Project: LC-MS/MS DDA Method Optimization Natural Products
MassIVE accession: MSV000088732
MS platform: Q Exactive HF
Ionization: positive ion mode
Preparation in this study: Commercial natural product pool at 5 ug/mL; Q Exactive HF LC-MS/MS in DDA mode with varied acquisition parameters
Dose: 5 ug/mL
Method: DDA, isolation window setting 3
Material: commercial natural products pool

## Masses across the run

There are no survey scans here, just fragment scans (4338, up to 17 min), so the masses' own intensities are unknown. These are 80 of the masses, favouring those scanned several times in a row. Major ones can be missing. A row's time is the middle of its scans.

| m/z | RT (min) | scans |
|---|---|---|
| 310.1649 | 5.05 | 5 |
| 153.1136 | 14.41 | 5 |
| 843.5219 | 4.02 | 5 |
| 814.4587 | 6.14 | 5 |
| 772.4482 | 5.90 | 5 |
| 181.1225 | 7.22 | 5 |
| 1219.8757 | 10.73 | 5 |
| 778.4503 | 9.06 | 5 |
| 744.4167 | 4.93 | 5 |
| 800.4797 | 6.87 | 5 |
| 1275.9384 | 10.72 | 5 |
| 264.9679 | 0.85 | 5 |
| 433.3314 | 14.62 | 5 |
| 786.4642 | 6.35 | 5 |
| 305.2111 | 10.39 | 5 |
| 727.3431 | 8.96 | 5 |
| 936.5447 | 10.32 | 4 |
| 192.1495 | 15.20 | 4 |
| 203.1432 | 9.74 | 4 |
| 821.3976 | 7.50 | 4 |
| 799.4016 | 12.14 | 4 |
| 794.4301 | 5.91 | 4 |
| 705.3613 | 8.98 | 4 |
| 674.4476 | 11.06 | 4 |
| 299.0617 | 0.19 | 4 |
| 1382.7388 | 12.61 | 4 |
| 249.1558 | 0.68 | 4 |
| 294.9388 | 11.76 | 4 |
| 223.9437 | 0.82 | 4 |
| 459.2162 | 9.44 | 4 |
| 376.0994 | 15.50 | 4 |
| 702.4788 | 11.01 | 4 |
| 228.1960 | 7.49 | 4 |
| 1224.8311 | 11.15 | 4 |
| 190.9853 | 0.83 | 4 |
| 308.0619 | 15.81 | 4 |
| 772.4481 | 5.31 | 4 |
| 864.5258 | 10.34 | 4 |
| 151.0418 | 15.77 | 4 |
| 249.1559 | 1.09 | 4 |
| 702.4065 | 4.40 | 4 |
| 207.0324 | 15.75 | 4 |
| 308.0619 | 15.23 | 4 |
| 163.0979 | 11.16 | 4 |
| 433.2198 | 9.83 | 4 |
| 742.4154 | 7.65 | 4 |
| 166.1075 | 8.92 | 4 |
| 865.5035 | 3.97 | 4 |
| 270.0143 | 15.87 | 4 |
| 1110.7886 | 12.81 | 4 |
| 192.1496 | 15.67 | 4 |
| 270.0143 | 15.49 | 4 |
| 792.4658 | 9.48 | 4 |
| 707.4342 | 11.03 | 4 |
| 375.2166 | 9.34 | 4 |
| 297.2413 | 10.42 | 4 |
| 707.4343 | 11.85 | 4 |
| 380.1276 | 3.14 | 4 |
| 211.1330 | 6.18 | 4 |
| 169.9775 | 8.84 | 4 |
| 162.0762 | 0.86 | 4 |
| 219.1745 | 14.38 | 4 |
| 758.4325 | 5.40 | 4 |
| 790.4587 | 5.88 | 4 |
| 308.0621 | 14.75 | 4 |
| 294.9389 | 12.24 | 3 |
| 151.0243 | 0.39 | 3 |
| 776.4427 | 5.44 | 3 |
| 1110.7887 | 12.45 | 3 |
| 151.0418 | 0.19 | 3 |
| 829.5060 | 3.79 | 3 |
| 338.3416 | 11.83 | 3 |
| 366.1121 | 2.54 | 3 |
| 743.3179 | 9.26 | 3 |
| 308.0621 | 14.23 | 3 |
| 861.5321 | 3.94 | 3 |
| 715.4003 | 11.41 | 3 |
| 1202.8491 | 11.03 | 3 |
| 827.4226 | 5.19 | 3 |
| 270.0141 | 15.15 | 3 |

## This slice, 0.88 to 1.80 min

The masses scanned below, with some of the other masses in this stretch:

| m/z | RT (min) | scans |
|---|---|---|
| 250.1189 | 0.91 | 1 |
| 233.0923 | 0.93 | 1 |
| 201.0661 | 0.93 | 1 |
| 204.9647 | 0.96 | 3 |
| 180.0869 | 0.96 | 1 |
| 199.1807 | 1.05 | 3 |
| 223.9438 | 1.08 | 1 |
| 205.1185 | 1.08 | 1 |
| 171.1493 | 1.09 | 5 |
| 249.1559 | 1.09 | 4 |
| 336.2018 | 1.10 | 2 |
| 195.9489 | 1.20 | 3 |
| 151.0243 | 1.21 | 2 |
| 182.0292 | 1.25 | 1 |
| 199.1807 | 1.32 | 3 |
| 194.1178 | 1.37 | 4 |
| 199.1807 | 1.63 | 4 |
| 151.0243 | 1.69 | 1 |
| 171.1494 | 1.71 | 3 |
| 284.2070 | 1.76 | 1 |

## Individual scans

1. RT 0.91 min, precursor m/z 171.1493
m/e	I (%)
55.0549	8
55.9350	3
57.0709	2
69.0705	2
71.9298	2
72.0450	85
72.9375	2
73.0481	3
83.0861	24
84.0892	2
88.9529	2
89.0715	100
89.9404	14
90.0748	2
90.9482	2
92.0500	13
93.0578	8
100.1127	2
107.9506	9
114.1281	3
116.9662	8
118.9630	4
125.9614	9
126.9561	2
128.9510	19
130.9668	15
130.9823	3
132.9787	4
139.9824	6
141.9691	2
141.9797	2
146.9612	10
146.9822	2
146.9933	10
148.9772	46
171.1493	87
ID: C9H19N2O+; most likely C9H18N2O as [M+H]+. No structure assigned.
Annotated peaks: 55.0549 C4H7+; 72.0450 C3H6NO+ (C6H13N lost); 83.0861 C6H11+ (C3H8N2O lost); 89.0715 C3H9N2O+ (C6H10 lost); 92.0500 C6H6N+; 171.1493 precursor
Possible structures for C9H18N2O [M+H]+ (probability): 0.28 3-Cyclohexyl-1,1-dimethylurea, CN(C)C(=O)NC1CCCCC1; 0.72 something else

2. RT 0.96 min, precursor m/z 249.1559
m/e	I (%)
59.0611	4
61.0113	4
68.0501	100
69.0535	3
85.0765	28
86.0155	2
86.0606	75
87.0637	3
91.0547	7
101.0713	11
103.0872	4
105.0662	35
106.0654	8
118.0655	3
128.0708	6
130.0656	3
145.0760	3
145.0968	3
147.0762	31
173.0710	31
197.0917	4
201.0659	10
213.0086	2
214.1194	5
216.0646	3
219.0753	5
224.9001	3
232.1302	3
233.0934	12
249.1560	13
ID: Best structure, with high confidence: Negamycin, CN(CC(=O)O)NC(=O)CC(N)CC(O)CN (C9H20N4O4, [M+H]+). Class: Carboxylic acids and derivatives.
Annotated peaks: 59.0611 C2H7N2+; 68.0501 C4H6N+; 85.0765 C4H9N2+; 86.0606 C4H8NO+; 91.0547 C7H7+; 101.0713 C4H9N2O+; 103.0872 C4H11N2O+; 105.0662 C3H9N2O2+; 106.0654 C7H8N+; 128.0708 C6H10NO2+; 147.0762 C5H11N2O3+; 214.1194 C9H16N3O3+ (H2O + NH3 lost); 249.1560 precursor
Possible structures for C9H20N4O4 [M+H]+ (probability): 0.92 Negamycin, CN(CC(=O)O)NC(=O)CC(N)CC(O)CN; 0.08 something else

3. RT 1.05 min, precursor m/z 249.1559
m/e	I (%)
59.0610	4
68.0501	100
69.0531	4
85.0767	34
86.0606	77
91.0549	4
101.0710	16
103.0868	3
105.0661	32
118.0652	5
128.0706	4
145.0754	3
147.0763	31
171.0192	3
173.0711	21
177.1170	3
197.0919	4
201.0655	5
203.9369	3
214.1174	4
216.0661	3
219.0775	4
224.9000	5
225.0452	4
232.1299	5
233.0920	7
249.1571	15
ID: Best structure, with high confidence: Negamycin, CN(CC(=O)O)NC(=O)CC(N)CC(O)CN (C9H20N4O4, [M+H]+). Class: Carboxylic acids and derivatives.
Annotated peaks: 68.0501 C4H6N+; 85.0767 C4H9N2+; 86.0606 C4H8NO+; 101.0710 C4H9N2O+; 105.0661 C3H9N2O2+; 118.0652 C8H8N+; 128.0706 C6H10NO2+; 147.0763 C5H11N2O3+; 232.1299 C9H18N3O4+ (NH3 lost); 249.1571 precursor
Possible structures for C9H20N4O4 [M+H]+ (probability): 0.93 Negamycin, CN(CC(=O)O)NC(=O)CC(N)CC(O)CN; 0.07 something else

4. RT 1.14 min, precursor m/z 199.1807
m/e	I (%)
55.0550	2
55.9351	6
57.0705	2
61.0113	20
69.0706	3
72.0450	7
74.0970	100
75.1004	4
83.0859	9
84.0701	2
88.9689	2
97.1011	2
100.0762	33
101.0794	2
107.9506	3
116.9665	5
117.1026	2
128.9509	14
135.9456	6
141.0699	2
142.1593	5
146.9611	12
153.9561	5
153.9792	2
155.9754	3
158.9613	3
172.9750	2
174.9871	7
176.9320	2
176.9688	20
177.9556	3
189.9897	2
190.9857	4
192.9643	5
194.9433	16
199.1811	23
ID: C11H23N2O+; most likely C11H22N2O as [M+H]+. No structure assigned. Class: Organic carbonic acids and derivatives.
Annotated peaks: 72.0450 C3H6NO+; 74.0970 C4H12N+; 83.0859 C6H11+; 100.0762 C5H10NO+ (C6H13N lost); 142.1593 C9H20N+ (C2H3NO lost); 199.1811 precursor
Possible structures for C11H22N2O [M+H]+ (probability): 0.14 3-cyclohexyl-1,1-diethylurea, CCN(CC)C(=O)NC1CCCCC1; 0.86 something else

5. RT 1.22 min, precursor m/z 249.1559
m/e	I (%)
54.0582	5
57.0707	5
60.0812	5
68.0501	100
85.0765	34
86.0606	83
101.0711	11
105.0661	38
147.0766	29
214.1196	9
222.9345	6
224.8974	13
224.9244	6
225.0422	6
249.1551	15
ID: Best structure, with high confidence: Negamycin, CN(CC(=O)O)NC(=O)CC(N)CC(O)CN (C9H20N4O4, [M+H]+). Class: Carboxylic acids and derivatives.
Annotated peaks: 57.0707 C4H9+; 60.0812 C3H10N+; 68.0501 C4H6N+; 85.0765 C4H9N2+; 86.0606 C4H8NO+; 101.0711 C4H9N2O+; 105.0661 C3H9N2O2+; 147.0766 C5H11N2O3+; 214.1196 C9H16N3O3+ (H2O + NH3 lost); 249.1551 precursor
Possible structures for C9H20N4O4 [M+H]+ (probability): 0.93 Negamycin, CN(CC(=O)O)NC(=O)CC(N)CC(O)CN; 0.07 something else

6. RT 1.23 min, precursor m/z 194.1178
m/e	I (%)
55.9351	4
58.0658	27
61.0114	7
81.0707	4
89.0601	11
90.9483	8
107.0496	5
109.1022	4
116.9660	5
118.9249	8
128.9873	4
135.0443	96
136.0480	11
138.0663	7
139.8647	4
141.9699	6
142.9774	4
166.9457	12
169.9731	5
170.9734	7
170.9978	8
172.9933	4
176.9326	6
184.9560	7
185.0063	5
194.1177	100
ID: C11H16NO2+; most likely C11H15NO2 as [M+H]+. No structure assigned.
Annotated peaks: 58.0658 C3H8N+; 81.0707 C6H9+; 107.0496 C7H7O+ (C4H9NO lost); 109.1022 C8H13+ (C3H3NO2 lost); 135.0443 C8H7O2+ (C3H9N lost); 194.1177 precursor
Possible structures for C11H15NO2 [M+H]+ (probability): 0.10 Butyl 4-aminobenzoate, CCCCOC(=O)c1ccc(N)cc1; 0.90 something else

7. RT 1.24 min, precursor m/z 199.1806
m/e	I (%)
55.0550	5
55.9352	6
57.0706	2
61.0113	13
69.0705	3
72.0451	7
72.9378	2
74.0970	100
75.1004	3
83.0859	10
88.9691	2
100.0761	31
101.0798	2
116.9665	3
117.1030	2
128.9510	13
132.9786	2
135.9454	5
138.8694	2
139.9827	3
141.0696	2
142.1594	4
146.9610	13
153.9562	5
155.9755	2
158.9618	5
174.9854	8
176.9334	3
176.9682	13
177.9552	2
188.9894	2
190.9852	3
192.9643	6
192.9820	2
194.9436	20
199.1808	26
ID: C11H23N2O+; most likely C11H22N2O as [M+H]+. No structure assigned. Class: Organic carbonic acids and derivatives.
Annotated peaks: 55.0550 C4H7+; 72.0451 C3H6NO+; 74.0970 C4H12N+; 83.0859 C6H11+; 100.0761 C5H10NO+ (C6H13N lost); 142.1594 C9H20N+ (C2H3NO lost); 199.1808 precursor
Possible structures for C11H22N2O [M+H]+ (probability): 0.14 3-cyclohexyl-1,1-diethylurea, CCN(CC)C(=O)NC1CCCCC1; 0.86 something else

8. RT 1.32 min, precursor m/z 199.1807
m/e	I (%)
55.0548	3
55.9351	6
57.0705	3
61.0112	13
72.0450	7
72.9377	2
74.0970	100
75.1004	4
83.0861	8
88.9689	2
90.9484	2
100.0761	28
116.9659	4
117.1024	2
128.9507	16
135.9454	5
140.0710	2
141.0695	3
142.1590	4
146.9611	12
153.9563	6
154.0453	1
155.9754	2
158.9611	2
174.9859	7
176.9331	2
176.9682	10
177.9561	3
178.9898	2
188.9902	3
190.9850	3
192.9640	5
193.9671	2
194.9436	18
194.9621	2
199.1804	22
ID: C11H23N2O+; most likely C11H22N2O as [M+H]+. No structure assigned. Class: Organic carbonic acids and derivatives.
Annotated peaks: 72.0450 C3H6NO+; 74.0970 C4H12N+; 83.0861 C6H11+; 100.0761 C5H10NO+ (C6H13N lost); 142.1590 C9H20N+ (C2H3NO lost); 199.1804 precursor
Possible structures for C11H22N2O [M+H]+ (probability): 0.45 3-cyclohexyl-1,1-diethylurea, CCN(CC)C(=O)NC1CCCCC1; 0.55 something else

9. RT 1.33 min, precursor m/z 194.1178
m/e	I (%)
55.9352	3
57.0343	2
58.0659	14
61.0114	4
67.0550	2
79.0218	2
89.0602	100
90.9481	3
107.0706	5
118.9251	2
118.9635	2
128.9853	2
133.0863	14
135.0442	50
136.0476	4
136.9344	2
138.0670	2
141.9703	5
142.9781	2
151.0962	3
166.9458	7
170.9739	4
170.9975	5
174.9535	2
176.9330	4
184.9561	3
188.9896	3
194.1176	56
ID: Ion formula C11H16NO2+; adduct and structure open.
Annotated peaks: 58.0659 C3H8N+; 135.0442 C8H7O2+ (C3H9N lost); 194.1176 precursor
Possible structures for C11H16NO2 [M]+ (probability): 0.10 (4-carboxyphenyl)methyl-trimethylazanium, C[N+](C)(C)Cc1ccc(C(=O)O)cc1; 0.90 something else

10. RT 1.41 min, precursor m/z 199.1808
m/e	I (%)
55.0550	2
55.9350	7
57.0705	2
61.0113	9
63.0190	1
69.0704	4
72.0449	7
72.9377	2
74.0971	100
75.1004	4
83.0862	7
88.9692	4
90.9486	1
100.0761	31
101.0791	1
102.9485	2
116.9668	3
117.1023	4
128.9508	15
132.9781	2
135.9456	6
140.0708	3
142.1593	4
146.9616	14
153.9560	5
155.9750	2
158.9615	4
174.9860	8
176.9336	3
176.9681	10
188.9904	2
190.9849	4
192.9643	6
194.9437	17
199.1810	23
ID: C11H23N2O+; most likely C11H22N2O as [M+H]+. No structure assigned. Class: Organic carbonic acids and derivatives.
Annotated peaks: 72.0449 C3H6NO+; 74.0971 C4H12N+; 83.0862 C6H11+; 100.0761 C5H10NO+ (C6H13N lost); 142.1593 C9H20N+ (C2H3NO lost); 199.1810 precursor
Possible structures for C11H22N2O [M+H]+ (probability): 0.45 3-cyclohexyl-1,1-diethylurea, CCN(CC)C(=O)NC1CCCCC1; 0.55 something else

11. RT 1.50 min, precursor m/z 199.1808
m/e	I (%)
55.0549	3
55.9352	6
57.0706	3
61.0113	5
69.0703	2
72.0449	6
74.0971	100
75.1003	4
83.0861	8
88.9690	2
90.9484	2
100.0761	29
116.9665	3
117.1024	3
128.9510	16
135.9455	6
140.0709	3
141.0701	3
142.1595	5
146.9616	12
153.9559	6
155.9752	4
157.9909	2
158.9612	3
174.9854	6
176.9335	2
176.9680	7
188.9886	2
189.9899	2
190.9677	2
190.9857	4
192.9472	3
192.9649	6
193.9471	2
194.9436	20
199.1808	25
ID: C11H23N2O+; most likely C11H22N2O as [M+H]+. No structure assigned. Class: Organic carbonic acids and derivatives.
Annotated peaks: 72.0449 C3H6NO+; 74.0971 C4H12N+; 83.0861 C6H11+; 100.0761 C5H10NO+ (C6H13N lost); 142.1595 C9H20N+ (C2H3NO lost); 199.1808 precursor
Possible structures for C11H22N2O [M+H]+ (probability): 0.45 3-cyclohexyl-1,1-diethylurea, CCN(CC)C(=O)NC1CCCCC1; 0.55 something else

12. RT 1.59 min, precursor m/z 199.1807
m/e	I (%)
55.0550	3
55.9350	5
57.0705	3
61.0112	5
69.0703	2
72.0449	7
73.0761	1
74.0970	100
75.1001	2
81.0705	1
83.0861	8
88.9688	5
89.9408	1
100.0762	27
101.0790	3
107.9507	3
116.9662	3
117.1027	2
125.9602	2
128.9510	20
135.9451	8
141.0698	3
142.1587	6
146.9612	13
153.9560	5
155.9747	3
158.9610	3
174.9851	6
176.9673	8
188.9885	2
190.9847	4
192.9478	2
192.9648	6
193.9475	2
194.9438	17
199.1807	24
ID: C11H23N2O+; most likely C11H22N2O as [M+H]+. No structure assigned. Class: Organic carbonic acids and derivatives.
Annotated peaks: 72.0449 C3H6NO+; 74.0970 C4H12N+; 83.0861 C6H11+; 100.0762 C5H10NO+ (C6H13N lost); 142.1587 C9H20N+ (C2H3NO lost); 199.1807 precursor
Possible structures for C11H22N2O [M+H]+ (probability): 0.45 3-cyclohexyl-1,1-diethylurea, CCN(CC)C(=O)NC1CCCCC1; 0.55 something else

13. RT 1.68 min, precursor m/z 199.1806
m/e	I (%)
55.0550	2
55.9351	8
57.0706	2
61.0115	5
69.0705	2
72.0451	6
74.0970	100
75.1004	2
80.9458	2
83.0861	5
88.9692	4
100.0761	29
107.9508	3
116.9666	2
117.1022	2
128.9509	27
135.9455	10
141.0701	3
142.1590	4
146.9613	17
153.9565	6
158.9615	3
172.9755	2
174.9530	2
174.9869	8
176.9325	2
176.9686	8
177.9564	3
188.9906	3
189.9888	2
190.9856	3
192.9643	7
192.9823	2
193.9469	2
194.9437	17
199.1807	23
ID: C11H23N2O+; most likely C11H22N2O as [M+H]+. No structure assigned. Class: Organic carbonic acids and derivatives.
Annotated peaks: 72.0451 C3H6NO+; 74.0970 C4H12N+; 83.0861 C6H11+; 100.0761 C5H10NO+ (C6H13N lost); 199.1807 precursor
Possible structures for C11H22N2O [M+H]+ (probability): 0.45 3-cyclohexyl-1,1-diethylurea, CCN(CC)C(=O)NC1CCCCC1; 0.55 something else

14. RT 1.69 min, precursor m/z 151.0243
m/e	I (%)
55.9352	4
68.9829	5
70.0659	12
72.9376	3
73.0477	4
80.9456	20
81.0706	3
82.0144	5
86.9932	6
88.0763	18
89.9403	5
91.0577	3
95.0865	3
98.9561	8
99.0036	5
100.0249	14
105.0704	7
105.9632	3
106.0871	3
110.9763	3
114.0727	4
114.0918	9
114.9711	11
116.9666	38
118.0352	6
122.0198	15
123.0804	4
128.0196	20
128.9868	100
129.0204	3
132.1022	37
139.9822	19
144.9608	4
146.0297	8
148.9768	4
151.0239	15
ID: Formula: undetermined. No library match.

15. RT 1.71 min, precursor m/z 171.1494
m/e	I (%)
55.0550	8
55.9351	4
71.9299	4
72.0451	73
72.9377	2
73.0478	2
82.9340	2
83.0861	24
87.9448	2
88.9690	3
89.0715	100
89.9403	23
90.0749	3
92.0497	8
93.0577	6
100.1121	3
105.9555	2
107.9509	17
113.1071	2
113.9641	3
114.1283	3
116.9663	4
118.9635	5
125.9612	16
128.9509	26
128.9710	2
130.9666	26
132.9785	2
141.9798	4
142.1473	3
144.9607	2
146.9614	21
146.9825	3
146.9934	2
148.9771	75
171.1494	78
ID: [M+H]+ of C9H18N2O; best candidate, uncertain: 3-Cyclohexyl-1,1-dimethylurea, CN(C)C(=O)NC1CCCCC1.

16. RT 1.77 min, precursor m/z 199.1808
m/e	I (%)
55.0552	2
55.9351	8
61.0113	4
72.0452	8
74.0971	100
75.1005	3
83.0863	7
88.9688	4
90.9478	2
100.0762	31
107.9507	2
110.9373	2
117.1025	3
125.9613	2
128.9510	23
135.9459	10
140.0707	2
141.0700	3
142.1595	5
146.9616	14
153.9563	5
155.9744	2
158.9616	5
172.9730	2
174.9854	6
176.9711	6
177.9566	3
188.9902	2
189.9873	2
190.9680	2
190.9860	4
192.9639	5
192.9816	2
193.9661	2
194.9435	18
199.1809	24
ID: C11H23N2O+; most likely C11H22N2O as [M+H]+. No structure assigned. Class: Organic carbonic acids and derivatives.
Annotated peaks: 72.0452 C3H6NO+; 74.0971 C4H12N+; 83.0863 C6H11+; 100.0762 C5H10NO+ (C6H13N lost); 142.1595 C9H20N+ (C2H3NO lost); 199.1809 precursor
Possible structures for C11H22N2O [M+H]+ (probability): 0.45 3-cyclohexyl-1,1-diethylurea, CCN(CC)C(=O)NC1CCCCC1; 0.55 something else

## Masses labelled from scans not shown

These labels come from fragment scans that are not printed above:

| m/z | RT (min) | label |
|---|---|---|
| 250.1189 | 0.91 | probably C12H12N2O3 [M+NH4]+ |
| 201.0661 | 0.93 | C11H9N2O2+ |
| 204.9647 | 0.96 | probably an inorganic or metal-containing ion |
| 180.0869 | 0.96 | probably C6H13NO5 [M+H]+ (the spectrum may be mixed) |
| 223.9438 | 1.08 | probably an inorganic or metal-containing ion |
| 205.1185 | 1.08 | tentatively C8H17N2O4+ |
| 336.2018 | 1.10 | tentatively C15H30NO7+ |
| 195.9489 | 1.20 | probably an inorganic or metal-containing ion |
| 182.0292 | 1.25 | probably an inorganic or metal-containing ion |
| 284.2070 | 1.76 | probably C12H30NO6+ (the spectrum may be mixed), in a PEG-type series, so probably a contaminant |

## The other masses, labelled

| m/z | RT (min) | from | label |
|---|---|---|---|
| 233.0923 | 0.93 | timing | probably [M+H]+ of the molecule that gives 250.1189 (C12H12N2O3) |
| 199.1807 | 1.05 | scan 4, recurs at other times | probably C11H22N2O [M+H]+ (perhaps background, or a peak's tail) |
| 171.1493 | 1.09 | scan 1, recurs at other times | probably C9H18N2O [M+H]+ (perhaps background, or a peak's tail) |
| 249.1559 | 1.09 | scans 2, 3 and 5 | Negamycin, C9H20N4O4 [M+H]+ |
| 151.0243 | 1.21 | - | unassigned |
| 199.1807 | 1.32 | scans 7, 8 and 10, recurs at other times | probably C11H22N2O [M+H]+ (perhaps background, or a peak's tail) |
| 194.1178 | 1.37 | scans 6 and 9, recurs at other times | probably C11H15NO2 [M+H]+ (perhaps background, or a peak's tail) |
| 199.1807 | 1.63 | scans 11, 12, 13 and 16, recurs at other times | probably C11H22N2O [M+H]+ (perhaps background, or a peak's tail) |
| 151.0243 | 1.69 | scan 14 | unassigned |
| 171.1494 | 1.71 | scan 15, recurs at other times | tentatively 3-Cyclohexyl-1,1-dimethylurea, C9H18N2O [M+H]+ (perhaps background, or a peak's tail) |

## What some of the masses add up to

- At 0.91 min, 2 masses probably come from one molecule, C12H12N2O3: 250.1189 [M+NH4]+ and 233.0923 [M+H]+.